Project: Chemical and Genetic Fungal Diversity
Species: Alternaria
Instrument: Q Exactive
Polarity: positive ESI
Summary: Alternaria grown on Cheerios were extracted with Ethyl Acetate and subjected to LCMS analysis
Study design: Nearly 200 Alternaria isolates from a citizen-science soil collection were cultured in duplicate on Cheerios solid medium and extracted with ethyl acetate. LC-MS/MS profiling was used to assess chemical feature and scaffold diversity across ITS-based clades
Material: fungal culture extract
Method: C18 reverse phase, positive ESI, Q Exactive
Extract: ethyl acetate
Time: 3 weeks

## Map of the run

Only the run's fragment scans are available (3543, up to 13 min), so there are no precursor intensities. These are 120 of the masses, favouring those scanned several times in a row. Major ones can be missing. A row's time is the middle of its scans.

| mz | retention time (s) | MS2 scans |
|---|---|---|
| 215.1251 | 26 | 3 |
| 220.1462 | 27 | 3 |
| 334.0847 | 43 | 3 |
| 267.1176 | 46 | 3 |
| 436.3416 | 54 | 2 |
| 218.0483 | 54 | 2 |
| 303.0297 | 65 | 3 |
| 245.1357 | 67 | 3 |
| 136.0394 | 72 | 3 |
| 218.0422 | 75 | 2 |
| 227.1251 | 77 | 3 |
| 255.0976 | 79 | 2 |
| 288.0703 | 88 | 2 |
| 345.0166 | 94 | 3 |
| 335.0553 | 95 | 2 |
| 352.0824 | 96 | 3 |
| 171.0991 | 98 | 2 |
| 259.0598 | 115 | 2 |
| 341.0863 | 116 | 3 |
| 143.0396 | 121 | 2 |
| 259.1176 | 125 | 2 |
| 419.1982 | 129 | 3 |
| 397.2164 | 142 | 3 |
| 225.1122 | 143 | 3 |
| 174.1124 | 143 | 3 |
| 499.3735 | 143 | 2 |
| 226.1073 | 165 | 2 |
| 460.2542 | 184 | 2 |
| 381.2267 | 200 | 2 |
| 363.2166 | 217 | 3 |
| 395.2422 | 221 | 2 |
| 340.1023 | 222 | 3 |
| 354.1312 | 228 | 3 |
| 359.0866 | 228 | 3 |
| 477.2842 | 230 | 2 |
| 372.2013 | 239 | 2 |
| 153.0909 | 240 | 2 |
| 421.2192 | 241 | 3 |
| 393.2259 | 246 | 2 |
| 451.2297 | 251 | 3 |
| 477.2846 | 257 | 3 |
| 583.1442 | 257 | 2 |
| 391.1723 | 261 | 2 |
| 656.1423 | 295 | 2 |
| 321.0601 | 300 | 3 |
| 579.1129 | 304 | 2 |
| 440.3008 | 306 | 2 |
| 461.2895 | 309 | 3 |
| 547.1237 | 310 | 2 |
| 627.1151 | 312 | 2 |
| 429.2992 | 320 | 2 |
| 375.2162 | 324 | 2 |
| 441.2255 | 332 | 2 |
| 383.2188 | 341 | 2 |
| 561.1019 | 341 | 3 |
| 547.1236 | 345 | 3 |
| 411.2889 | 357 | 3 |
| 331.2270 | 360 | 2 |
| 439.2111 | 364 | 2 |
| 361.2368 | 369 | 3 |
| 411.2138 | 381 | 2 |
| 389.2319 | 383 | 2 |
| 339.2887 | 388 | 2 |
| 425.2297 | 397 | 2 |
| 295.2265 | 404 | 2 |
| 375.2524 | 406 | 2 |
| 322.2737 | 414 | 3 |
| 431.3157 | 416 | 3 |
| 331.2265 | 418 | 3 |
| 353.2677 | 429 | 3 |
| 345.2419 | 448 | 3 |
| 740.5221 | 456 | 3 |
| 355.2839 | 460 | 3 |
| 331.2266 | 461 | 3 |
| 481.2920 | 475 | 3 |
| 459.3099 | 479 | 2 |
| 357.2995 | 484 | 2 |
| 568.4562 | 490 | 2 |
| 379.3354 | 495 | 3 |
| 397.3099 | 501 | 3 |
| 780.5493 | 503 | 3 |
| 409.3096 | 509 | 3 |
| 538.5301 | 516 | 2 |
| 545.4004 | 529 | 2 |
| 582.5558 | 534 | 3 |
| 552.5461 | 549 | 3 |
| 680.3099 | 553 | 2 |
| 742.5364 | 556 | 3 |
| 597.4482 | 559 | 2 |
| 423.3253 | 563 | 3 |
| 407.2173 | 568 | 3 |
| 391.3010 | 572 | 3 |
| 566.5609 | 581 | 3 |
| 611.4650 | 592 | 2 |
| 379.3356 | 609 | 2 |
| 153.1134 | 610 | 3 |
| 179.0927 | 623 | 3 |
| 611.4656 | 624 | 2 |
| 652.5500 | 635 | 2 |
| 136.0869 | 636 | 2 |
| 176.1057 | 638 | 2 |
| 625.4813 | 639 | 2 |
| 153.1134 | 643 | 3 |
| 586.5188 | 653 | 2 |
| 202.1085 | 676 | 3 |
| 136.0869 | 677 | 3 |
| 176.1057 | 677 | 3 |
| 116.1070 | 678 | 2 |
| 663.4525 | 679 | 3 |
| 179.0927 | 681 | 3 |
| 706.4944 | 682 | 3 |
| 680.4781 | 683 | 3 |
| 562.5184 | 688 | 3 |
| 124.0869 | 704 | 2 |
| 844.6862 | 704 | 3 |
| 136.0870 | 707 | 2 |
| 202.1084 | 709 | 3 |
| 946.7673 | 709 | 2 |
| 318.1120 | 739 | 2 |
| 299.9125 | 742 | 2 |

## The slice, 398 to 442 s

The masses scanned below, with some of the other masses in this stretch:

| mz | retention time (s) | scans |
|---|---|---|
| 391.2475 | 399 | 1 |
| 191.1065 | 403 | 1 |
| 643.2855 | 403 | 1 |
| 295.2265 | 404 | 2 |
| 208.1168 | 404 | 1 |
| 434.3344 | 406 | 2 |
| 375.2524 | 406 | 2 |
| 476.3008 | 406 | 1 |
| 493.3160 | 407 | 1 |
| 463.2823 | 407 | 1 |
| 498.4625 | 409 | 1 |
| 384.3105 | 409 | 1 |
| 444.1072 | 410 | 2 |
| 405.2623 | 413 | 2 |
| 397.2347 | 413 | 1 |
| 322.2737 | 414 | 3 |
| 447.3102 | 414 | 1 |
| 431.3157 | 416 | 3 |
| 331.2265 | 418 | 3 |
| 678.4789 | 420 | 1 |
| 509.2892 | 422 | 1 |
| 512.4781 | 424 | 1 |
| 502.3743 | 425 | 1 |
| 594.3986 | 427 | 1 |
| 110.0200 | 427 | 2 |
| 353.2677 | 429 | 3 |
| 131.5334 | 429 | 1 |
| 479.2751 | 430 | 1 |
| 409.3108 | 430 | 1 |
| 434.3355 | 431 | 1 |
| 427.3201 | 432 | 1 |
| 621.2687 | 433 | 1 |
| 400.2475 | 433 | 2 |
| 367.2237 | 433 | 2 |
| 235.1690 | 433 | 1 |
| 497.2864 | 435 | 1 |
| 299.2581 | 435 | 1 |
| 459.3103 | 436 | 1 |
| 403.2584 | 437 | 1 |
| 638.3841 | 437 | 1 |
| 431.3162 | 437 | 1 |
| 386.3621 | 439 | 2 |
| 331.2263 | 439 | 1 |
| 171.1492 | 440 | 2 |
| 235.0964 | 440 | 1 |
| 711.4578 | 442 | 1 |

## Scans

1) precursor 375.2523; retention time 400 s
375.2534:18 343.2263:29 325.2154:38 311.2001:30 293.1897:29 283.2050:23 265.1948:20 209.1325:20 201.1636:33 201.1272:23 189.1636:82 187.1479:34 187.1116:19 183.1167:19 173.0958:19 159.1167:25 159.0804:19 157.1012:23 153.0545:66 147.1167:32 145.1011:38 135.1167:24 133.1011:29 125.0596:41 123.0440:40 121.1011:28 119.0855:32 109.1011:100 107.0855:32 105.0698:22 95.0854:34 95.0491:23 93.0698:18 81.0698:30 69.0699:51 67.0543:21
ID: Ion formula C23H35O4+; adduct and structure open. Estimated probability 0.99. Likely class: Prenol lipids.
Fragment ions:
- 375.2534 = C23H35O4+ (precursor)
- 343.2263 = C22H31O3+
- 325.2154 = C22H29O2+
- 311.2001 = C21H27O2+
- 293.1897 = C21H25O+
- 283.2050 = C20H27O+
- 265.1948 = C20H25+
- 201.1636 = C15H21+
- 201.1272 = C14H17O+
- 189.1636 = C14H21+
- 187.1479 = C14H19+
- 187.1116 = C13H15O+
- 183.1167 = C14H15+
- 173.0958 = C12H13O+
- 159.1167 = C12H15+
- 159.0804 = C11H11O+
- 157.1012 = C12H13+
- 153.0545 = C8H9O3+
- 147.1167 = C11H15+
- 145.1011 = C11H13+
- 135.1167 = C10H15+
- 133.1011 = C10H13+
- 125.0596 = C7H9O2+
- 123.0440 = C7H7O2+
- 119.0855 = C9H11+
- 109.1011 = C8H13+
- 107.0855 = C8H11+
- 105.0698 = C8H9+
- 95.0854 = C7H11+
- 95.0491 = C6H7O+
- 93.0698 = C7H9+
- 81.0698 = C6H9+
- 69.0699 = C5H9+
- 67.0543 = C5H7+

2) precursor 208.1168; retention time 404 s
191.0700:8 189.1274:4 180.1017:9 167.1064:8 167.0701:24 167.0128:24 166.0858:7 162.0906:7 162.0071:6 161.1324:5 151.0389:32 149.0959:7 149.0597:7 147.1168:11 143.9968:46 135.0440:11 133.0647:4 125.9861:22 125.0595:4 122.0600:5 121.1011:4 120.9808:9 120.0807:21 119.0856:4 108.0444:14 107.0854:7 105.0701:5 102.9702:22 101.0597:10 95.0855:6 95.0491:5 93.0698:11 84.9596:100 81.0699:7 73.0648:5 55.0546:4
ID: Fragments with one fitting formula: 161.1324 C12H17+, 147.1168 C11H15+, 120.0807 C8H10N+, 107.0854 C8H11+, 105.0701 C8H9+, 101.0597 C5H9O2+, 95.0855 C7H11+, 93.0698 C7H9+, 81.0699 C6H9+, 73.0648 C4H9O+. Possible markers: 120.0807 (phenylalanine immonium).

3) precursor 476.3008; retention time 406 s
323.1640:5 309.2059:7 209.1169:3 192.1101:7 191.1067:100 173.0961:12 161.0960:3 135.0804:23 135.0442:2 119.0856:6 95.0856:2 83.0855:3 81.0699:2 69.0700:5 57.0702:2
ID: [M+NH4]+ of C27H38O6, probably CCCCOCCOCC(O)COc1ccc(C(C)(C)c2ccc(OCC3CO3)cc2)cc1. Estimated probability 0.76. Likely class: Benzene and substituted derivatives.
Fragment ions:
- 309.2059 = C18H29O4+ (piece *C(C)(C)c1ccc(OCC(O)COCCOCCCC)cc1)
- 191.1067 = C12H15O2+ (piece *C(C)(C)c1ccc(OCC2CO2)cc1)
- 173.0961 = C12H13O+
- 135.0804 = C9H11O+
- 119.0856 = C9H11+
- 69.0700 = C5H9+
Ranked candidates for C27H38O6 [M+NH4]+:
- CCCCOCCOCC(O)COc1ccc(C(C)(C)c2ccc(OCC3CO3)cc2)cc1 (0.76)
- not listed (0.24)

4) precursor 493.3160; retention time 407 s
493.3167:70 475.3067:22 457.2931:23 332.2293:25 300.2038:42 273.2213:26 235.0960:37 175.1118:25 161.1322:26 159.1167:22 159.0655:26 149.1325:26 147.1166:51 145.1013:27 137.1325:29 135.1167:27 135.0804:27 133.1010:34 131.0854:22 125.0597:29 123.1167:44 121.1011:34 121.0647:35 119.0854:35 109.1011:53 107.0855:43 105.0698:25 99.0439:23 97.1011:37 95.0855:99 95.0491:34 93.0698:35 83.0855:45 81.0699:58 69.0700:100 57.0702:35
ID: Ion formula C28H45O7+; adduct and structure open. Estimated probability 0.97.
Fragment ions:
- 493.3167 = C28H45O7+ (precursor)
- 475.3067 = C28H43O6+
- 457.2931 = C28H41O5+
- 273.2213 = C19H29O+
- 235.0960 = C13H15O4+
- 175.1118 = C12H15O+
- 161.1322 = C12H17+
- 159.1167 = C12H15+
- 159.0655 = C7H11O4+
- 149.1325 = C11H17+
- 147.1166 = C11H15+
- 145.1013 = C11H13+
- 137.1325 = C10H17+
- 135.1167 = C10H15+
- 135.0804 = C9H11O+
- 133.1010 = C10H13+
- 131.0854 = C10H11+
- 125.0597 = C7H9O2+
- 123.1167 = C9H15+
- 121.0647 = C8H9O+
- 119.0854 = C9H11+
- 109.1011 = C8H13+
- 107.0855 = C8H11+
- 105.0698 = C8H9+
- 99.0439 = C5H7O2+
- 97.1011 = C7H13+
- 95.0855 = C7H11+
- 95.0491 = C6H7O+
- 93.0698 = C7H9+
- 83.0855 = C6H11+
- 81.0699 = C6H9+
- 69.0700 = C5H9+
- 57.0702 = C4H9+

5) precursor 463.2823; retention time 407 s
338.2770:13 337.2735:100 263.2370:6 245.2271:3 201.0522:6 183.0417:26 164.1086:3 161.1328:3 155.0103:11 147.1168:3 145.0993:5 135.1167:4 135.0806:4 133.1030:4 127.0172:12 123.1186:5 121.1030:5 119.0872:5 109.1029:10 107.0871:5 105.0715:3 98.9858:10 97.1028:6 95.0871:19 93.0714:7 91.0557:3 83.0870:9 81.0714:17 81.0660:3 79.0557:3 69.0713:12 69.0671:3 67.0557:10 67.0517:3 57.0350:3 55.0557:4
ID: Ion formula C28H40NaO4+; adduct and structure open. This ion alone may not settle the call. Estimated probability 0.91.
Fragment ions:
- 337.2735 = C21H37O3+
- 263.2370 = C18H31O+
- 201.0522 = C10H10NaO3+
- 183.0417 = C10H8NaO2+

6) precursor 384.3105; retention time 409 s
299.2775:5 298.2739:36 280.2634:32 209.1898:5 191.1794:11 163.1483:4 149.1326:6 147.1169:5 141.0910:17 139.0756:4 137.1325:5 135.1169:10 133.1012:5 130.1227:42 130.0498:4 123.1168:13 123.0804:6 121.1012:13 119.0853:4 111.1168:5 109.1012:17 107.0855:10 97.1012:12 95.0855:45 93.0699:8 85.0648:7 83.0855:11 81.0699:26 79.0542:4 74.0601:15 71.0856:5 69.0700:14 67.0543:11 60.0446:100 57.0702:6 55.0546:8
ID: Ion formula C22H42NO4+; adduct and structure open. Estimated probability 0.99.
Fragment ions:
- 298.2739 = C18H36NO2+
- 280.2634 = C18H34NO+
- 209.1898 = C14H25O+
- 191.1794 = C14H23+
- 149.1326 = C11H17+
- 147.1169 = C11H15+
- 141.0910 = C8H13O2+
- 139.0756 = C8H11O2+
- 137.1325 = C10H17+
- 135.1169 = C10H15+
- 133.1012 = C10H13+
- 123.1168 = C9H15+
- 123.0804 = C8H11O+
- 119.0853 = C9H11+
- 111.1168 = C8H15+
- 109.1012 = C8H13+
- 107.0855 = C8H11+
- 97.1012 = C7H13+
- 95.0855 = C7H11+
- 93.0699 = C7H9+
- 85.0648 = C5H9O+
- 83.0855 = C6H11+
- 81.0699 = C6H9+
- 79.0542 = C6H7+
- 71.0856 = C5H11+
- 69.0700 = C5H9+
- 67.0543 = C5H7+
- 57.0702 = C4H9+
- 55.0546 = C4H7+

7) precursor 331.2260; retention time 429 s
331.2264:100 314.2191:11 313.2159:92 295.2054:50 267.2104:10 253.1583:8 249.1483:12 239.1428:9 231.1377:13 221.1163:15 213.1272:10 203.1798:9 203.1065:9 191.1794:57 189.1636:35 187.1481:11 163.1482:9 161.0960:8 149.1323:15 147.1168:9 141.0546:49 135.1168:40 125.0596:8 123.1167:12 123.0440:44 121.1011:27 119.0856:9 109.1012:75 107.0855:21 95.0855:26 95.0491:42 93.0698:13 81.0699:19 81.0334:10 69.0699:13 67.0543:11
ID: Ion formula C21H31O3+; adduct and structure open. Estimated probability 1.00. Likely class: Prenol lipids.
Fragment ions:
- 331.2264 = C21H31O3+ (precursor)
- 313.2159 = C21H29O2+
- 295.2054 = C21H27O+
- 267.2104 = C20H27+
- 253.1583 = C18H21O+
- 249.1483 = C15H21O3+
- 231.1377 = C15H19O2+
- 221.1163 = C13H17O3+
- 213.1272 = C15H17O+
- 203.1798 = C15H23+
- 203.1065 = C13H15O2+
- 191.1794 = C14H23+
- 189.1636 = C14H21+
- 187.1481 = C14H19+
- 163.1482 = C12H19+
- 161.0960 = C11H13O+
- 149.1323 = C11H17+
- 147.1168 = C11H15+
- 141.0546 = C7H9O3+
- 135.1168 = C10H15+
- 125.0596 = C7H9O2+
- 123.1167 = C9H15+
- 123.0440 = C7H7O2+
- 119.0856 = C9H11+
- 109.1012 = C8H13+
- 107.0855 = C8H11+
- 95.0855 = C7H11+
- 95.0491 = C6H7O+
- 93.0698 = C7H9+
- 81.0699 = C6H9+
- 81.0334 = C5H5O+
- 69.0699 = C5H9+
- 67.0543 = C5H7+

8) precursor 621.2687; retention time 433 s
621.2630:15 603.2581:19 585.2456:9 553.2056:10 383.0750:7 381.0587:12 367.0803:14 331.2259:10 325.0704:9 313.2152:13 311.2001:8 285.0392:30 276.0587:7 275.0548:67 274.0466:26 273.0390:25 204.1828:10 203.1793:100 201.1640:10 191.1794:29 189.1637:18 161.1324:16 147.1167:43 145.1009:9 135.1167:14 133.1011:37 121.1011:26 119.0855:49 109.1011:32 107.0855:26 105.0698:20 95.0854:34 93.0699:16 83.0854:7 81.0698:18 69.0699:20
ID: Best ion formula, uncertain: C35H41O10+. Estimated probability 0.86. Likely class: Prenol lipids.
Fragment ions:
- 621.2630 = C35H41O10+ (precursor)
- 603.2581 = C35H39O9+
- 553.2056 = C30H33O10+
- 383.0750 = C20H15O8+
- 367.0803 = C20H15O7+
- 331.2259 = C21H31O3+
- 325.0704 = C18H13O6+
- 313.2152 = C21H29O2+
- 311.2001 = C21H27O2+
- 285.0392 = C15H9O6+
- 275.0548 = C14H11O6+
- 274.0466 = C14H10O6+•
- 273.0390 = C14H9O6+
- 203.1793 = C15H23+
- 201.1640 = C15H21+
- 191.1794 = C14H23+
- 189.1637 = C14H21+
- 161.1324 = C12H17+
- 147.1167 = C11H15+
- 145.1009 = C11H13+
- 135.1167 = C10H15+
- 133.1011 = C10H13+
- 119.0855 = C9H11+
- 109.1011 = C8H13+
- 107.0855 = C8H11+
- 105.0698 = C8H9+
- 95.0854 = C7H11+
- 93.0699 = C7H9+
- 83.0854 = C6H11+
- 81.0698 = C6H9+
- 69.0699 = C5H9+

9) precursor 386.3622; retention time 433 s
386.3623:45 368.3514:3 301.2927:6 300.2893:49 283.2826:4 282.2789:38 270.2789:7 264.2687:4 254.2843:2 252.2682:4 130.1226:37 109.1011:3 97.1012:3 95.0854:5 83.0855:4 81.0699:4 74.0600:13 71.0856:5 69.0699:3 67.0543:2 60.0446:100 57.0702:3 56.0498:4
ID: Ion formula C23H48NO3+; adduct and structure open. Estimated probability 0.96.
Fragment ions:
- 386.3623 = C23H48NO3+ (precursor)
- 300.2893 = C18H38NO2+
- 282.2789 = C18H36NO+
- 270.2789 = C17H36NO+
- 252.2682 = C17H34N+
- 130.1226 = C7H16NO+
- 95.0854 = C7H11+
- 74.0600 = C3H8NO+
- 71.0856 = C5H11+
- 60.0446 = C2H6NO+
- 56.0498 = C3H6N+

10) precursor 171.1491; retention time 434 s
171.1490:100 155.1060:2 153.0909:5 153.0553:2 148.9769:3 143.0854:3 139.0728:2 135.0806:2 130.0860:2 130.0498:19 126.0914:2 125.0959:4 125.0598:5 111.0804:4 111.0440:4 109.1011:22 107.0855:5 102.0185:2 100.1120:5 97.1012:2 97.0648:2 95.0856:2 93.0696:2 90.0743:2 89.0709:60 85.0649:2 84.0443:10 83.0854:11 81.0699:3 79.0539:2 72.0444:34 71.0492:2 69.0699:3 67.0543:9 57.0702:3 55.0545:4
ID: Ion C9H19N2O+, likely [M+H]+ of C9H18N2O; structure open. Estimated probability 0.93.
Fragment ions:
- 171.1490 = C9H19N2O+ (precursor)
- 125.0959 = C8H13O+
- 111.0804 = C7H11O+
- 109.1011 = C8H13+
- 107.0855 = C8H11+
- 100.1120 = C6H14N+
- 89.0709 = C3H9N2O+
- 84.0443 = C4H6NO+
- 83.0854 = C6H11+
- 81.0699 = C6H9+
- 72.0444 = C3H6NO+
- 69.0699 = C5H9+
- 67.0543 = C5H7+
- 57.0702 = C4H9+
- 55.0545 = C4H7+
Ranked candidates for C9H18N2O [M+H]+:
- 3-Cyclohexyl-1,1-dimethylurea, CN(C)C(=O)NC1CCCCC1 (0.14)
- not listed (0.86)

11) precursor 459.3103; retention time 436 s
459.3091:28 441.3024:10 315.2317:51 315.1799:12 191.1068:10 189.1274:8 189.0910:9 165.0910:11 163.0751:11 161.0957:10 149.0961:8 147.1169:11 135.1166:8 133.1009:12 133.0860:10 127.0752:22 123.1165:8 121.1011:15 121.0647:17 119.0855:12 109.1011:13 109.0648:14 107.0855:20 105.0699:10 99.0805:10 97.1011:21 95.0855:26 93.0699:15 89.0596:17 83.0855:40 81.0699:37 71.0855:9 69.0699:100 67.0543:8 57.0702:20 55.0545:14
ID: Ion formula C28H43O5+; adduct and structure open. Estimated probability 0.99.
Fragment ions:
- 459.3091 = C28H43O5+ (precursor)
- 315.2317 = C21H31O2+
- 191.1068 = C12H15O2+
- 189.1274 = C13H17O+
- 189.0910 = C12H13O2+
- 165.0910 = C10H13O2+
- 163.0751 = C10H11O2+
- 161.0957 = C11H13O+
- 149.0961 = C10H13O+
- 147.1169 = C11H15+
- 135.1166 = C10H15+
- 133.1009 = C10H13+
- 127.0752 = C7H11O2+
- 123.1165 = C9H15+
- 121.0647 = C8H9O+
- 119.0855 = C9H11+
- 109.1011 = C8H13+
- 109.0648 = C7H9O+
- 107.0855 = C8H11+
- 105.0699 = C8H9+
- 99.0805 = C6H11O+
- 97.1011 = C7H13+
- 95.0855 = C7H11+
- 93.0699 = C7H9+
- 83.0855 = C6H11+
- 81.0699 = C6H9+
- 71.0855 = C5H11+
- 69.0699 = C5H9+
- 67.0543 = C5H7+
- 57.0702 = C4H9+
- 55.0545 = C4H7+

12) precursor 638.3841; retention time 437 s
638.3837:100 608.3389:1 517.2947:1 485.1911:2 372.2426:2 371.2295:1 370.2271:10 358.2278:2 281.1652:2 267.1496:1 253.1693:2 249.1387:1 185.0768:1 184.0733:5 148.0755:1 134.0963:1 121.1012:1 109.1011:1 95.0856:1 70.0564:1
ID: Fragments with one fitting formula: 134.0963 C9H12N+, 109.1011 C8H13+, 95.0856 C7H11+.

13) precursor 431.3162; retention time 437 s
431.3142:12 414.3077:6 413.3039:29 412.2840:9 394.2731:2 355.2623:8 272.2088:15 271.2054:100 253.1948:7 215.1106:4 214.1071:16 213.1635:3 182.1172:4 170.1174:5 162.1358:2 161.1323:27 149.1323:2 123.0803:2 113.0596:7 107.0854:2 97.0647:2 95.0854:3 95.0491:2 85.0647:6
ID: Ion C27H43O4+, likely [M+H]+ of C27H42O4; structure open. Estimated probability 0.95. Likely class: Steroids and steroid derivatives.
Fragment ions:
- 431.3142 = C27H43O4+ (precursor)
- 413.3039 = C27H41O3+
- 355.2623 = C24H35O2+
- 271.2054 = C19H27O+
- 253.1948 = C19H25+
- 161.1323 = C12H17+
- 113.0596 = C6H9O2+
- 85.0647 = C5H9O+

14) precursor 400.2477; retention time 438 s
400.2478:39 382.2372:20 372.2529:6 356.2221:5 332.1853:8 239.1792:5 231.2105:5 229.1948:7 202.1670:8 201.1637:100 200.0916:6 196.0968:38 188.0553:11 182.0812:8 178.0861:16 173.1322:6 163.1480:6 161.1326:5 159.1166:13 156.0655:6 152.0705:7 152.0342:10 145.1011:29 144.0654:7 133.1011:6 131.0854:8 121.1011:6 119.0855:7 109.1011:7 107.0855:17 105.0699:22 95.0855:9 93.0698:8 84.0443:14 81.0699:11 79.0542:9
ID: [M+H]+ of Altersetin (C24H33NO4); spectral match. CC=CC=CC1C=CC2CC(C)CCC2C1(C)C(O)=C1C(=O)C(C(C)O)N=C1O The spectrum does not separate it from CC=CC=CC1C=CC2CC(C)CCC2C1(C)C(=O)c1c(O)[nH]c(C(C)O)c1O. Compound class: Organoheterocyclic compounds / Pyrrolines.
Fragment ions:
- 400.2478 = C24H34NO4+ (precursor)
- 382.2372 = C24H32NO3+
- 332.1853 = C19H26NO4+
- 201.1637 = C15H21+
- 196.0968 = C10H14NO3+
- 182.0812 = C9H12NO3+
- 178.0861 = C10H12NO2+
- 173.1322 = C13H17+
- 163.1480 = C12H19+
- 161.1326 = C12H17+
- 159.1166 = C12H15+
- 156.0655 = C7H10NO3+
- 152.0705 = C8H10NO2+
- 152.0342 = C7H6NO3+
- 145.1011 = C11H13+
- 133.1011 = C10H13+
- 131.0854 = C10H11+
- 119.0855 = C9H11+
- 109.1011 = C8H13+
- 107.0855 = C8H11+
- 105.0699 = C8H9+
- 95.0855 = C7H11+
- 93.0698 = C7H9+
- 84.0443 = C4H6NO+
- 81.0699 = C6H9+
- 79.0542 = C6H7+

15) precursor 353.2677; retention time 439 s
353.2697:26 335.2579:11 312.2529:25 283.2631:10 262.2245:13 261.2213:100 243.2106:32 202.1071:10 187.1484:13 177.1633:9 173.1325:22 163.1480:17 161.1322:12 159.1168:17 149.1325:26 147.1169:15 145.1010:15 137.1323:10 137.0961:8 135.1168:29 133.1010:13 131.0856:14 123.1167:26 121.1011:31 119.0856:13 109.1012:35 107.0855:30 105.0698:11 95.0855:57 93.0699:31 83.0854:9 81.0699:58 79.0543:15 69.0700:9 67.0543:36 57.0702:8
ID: [M+H]+ of MG 18:3, C21H36O4. Estimated probability 0.93.
Fragment ions:
- 353.2697 = C21H37O4+ (precursor)
- 335.2579 = C21H35O3+
- 283.2631 = C18H35O2+
- 261.2213 = C18H29O+
- 243.2106 = C18H27+
- 187.1484 = C14H19+
- 177.1633 = C13H21+
- 173.1325 = C13H17+
- 163.1480 = C12H19+
- 161.1322 = C12H17+
- 159.1168 = C12H15+
- 149.1325 = C11H17+
- 147.1169 = C11H15+
- 145.1010 = C11H13+
- 137.1323 = C10H17+
- 137.0961 = C9H13O+
- 135.1168 = C10H15+
- 133.1010 = C10H13+
- 131.0856 = C10H11+
- 123.1167 = C9H15+
- 119.0856 = C9H11+
- 109.1012 = C8H13+
- 107.0855 = C8H11+
- 105.0698 = C8H9+
- 95.0855 = C7H11+
- 93.0699 = C7H9+
- 83.0854 = C6H11+
- 81.0699 = C6H9+
- 79.0543 = C6H7+
- 69.0700 = C5H9+
- 67.0543 = C5H7+
- 57.0702 = C4H9+

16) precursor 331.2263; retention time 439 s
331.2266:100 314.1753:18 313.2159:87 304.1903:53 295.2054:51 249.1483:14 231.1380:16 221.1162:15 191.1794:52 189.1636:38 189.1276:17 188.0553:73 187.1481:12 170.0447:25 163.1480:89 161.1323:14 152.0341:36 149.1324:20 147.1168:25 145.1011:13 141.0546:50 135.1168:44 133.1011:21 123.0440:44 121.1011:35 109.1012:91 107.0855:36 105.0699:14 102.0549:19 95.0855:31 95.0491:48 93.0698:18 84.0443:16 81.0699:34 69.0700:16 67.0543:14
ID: Ion formula C21H31O3+; adduct and structure open. Estimated probability 0.97.
Fragment ions:
- 331.2266 = C21H31O3+ (precursor)
- 313.2159 = C21H29O2+
- 295.2054 = C21H27O+
- 249.1483 = C15H21O3+
- 231.1380 = C15H19O2+
- 221.1162 = C13H17O3+
- 191.1794 = C14H23+
- 189.1636 = C14H21+
- 189.1276 = C13H17O+
- 187.1481 = C14H19+
- 163.1480 = C12H19+
- 161.1323 = C12H17+
- 149.1324 = C11H17+
- 147.1168 = C11H15+
- 145.1011 = C11H13+
- 141.0546 = C7H9O3+
- 135.1168 = C10H15+
- 133.1011 = C10H13+
- 123.0440 = C7H7O2+
- 109.1012 = C8H13+
- 107.0855 = C8H11+
- 105.0699 = C8H9+
- 95.0855 = C7H11+
- 95.0491 = C6H7O+
- 93.0698 = C7H9+
- 81.0699 = C6H9+
- 69.0700 = C5H9+
- 67.0543 = C5H7+

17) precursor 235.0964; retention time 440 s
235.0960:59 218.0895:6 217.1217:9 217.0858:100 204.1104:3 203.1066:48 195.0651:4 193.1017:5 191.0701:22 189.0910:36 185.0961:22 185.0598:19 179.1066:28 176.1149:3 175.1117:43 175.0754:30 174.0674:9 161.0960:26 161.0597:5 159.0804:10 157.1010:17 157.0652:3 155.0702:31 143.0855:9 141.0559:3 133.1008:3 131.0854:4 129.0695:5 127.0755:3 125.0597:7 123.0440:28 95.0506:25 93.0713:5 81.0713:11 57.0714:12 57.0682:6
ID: Ion formula C13H15O4+; adduct and structure open. Estimated probability 1.00.
Fragment ions:
- 235.0960 = C13H15O4+ (precursor)
- 217.0858 = C13H13O3+
- 195.0651 = C10H11O4+
- 191.0701 = C11H11O3+
- 189.0910 = C12H13O2+
- 185.0598 = C12H9O2+
- 179.1066 = C11H15O2+
- 175.0754 = C11H11O2+
- 161.0960 = C11H13O+
- 161.0597 = C10H9O2+
- 159.0804 = C11H11O+
- 157.1010 = C12H13+
- 155.0702 = C8H11O3+
- 143.0855 = C11H11+
- 129.0695 = C10H9+
- 125.0597 = C7H9O2+
- 123.0440 = C7H7O2+

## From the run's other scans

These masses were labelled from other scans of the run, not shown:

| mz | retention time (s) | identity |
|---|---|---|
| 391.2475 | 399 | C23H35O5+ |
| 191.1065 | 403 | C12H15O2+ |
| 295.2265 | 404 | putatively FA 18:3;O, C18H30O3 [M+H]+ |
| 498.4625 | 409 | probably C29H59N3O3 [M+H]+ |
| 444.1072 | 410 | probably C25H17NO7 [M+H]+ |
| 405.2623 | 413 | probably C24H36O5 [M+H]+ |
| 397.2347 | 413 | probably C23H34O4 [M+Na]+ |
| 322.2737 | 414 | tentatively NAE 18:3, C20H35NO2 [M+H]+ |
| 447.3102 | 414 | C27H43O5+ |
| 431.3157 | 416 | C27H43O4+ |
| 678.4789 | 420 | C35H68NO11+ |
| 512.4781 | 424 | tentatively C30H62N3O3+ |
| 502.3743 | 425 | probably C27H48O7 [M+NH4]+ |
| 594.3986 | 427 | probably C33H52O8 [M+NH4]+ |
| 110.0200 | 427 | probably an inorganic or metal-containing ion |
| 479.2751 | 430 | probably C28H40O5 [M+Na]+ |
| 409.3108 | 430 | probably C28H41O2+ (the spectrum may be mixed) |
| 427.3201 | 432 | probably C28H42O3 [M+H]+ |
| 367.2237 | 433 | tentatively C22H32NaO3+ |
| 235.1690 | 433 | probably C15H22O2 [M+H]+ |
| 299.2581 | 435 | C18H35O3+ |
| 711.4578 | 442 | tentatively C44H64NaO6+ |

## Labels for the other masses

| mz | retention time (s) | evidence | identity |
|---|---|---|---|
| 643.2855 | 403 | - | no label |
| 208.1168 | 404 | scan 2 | no label |
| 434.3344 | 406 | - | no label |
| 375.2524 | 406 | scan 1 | C23H35O4+ |
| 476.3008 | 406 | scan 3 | likely CCCCOCCOCC(O)COc1ccc(C(C)(C)c2ccc(OCC3CO3)cc2)cc1, C27H38O6 [M+NH4]+, usually a lab contaminant |
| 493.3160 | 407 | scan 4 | C28H45O7+ |
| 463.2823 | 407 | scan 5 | probably C28H40NaO4+ |
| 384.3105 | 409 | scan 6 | C22H42NO4+ |
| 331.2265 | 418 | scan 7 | C21H31O3+ |
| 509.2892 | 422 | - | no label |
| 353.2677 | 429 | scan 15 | MG 18:3, C21H36O4 [M+H]+ |
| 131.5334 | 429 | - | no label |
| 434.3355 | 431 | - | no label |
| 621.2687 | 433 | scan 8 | tentatively C35H41O10+ |
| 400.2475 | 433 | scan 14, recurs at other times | putatively Altersetin or an isomer, C24H33NO4 [M+H]+ (perhaps background, or a peak's tail) |
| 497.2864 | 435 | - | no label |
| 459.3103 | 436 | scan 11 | C28H43O5+ |
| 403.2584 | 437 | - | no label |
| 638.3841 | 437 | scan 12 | no label |
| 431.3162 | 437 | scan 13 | probably C27H42O4 [M+H]+ |
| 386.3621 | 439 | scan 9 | C23H48NO3+ |
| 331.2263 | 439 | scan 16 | C21H31O3+ |
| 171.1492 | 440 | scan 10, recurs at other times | probably C9H18N2O [M+H]+ (perhaps background, or a peak's tail) |
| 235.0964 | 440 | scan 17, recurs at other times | C13H15O4+ (perhaps background, or a peak's tail) |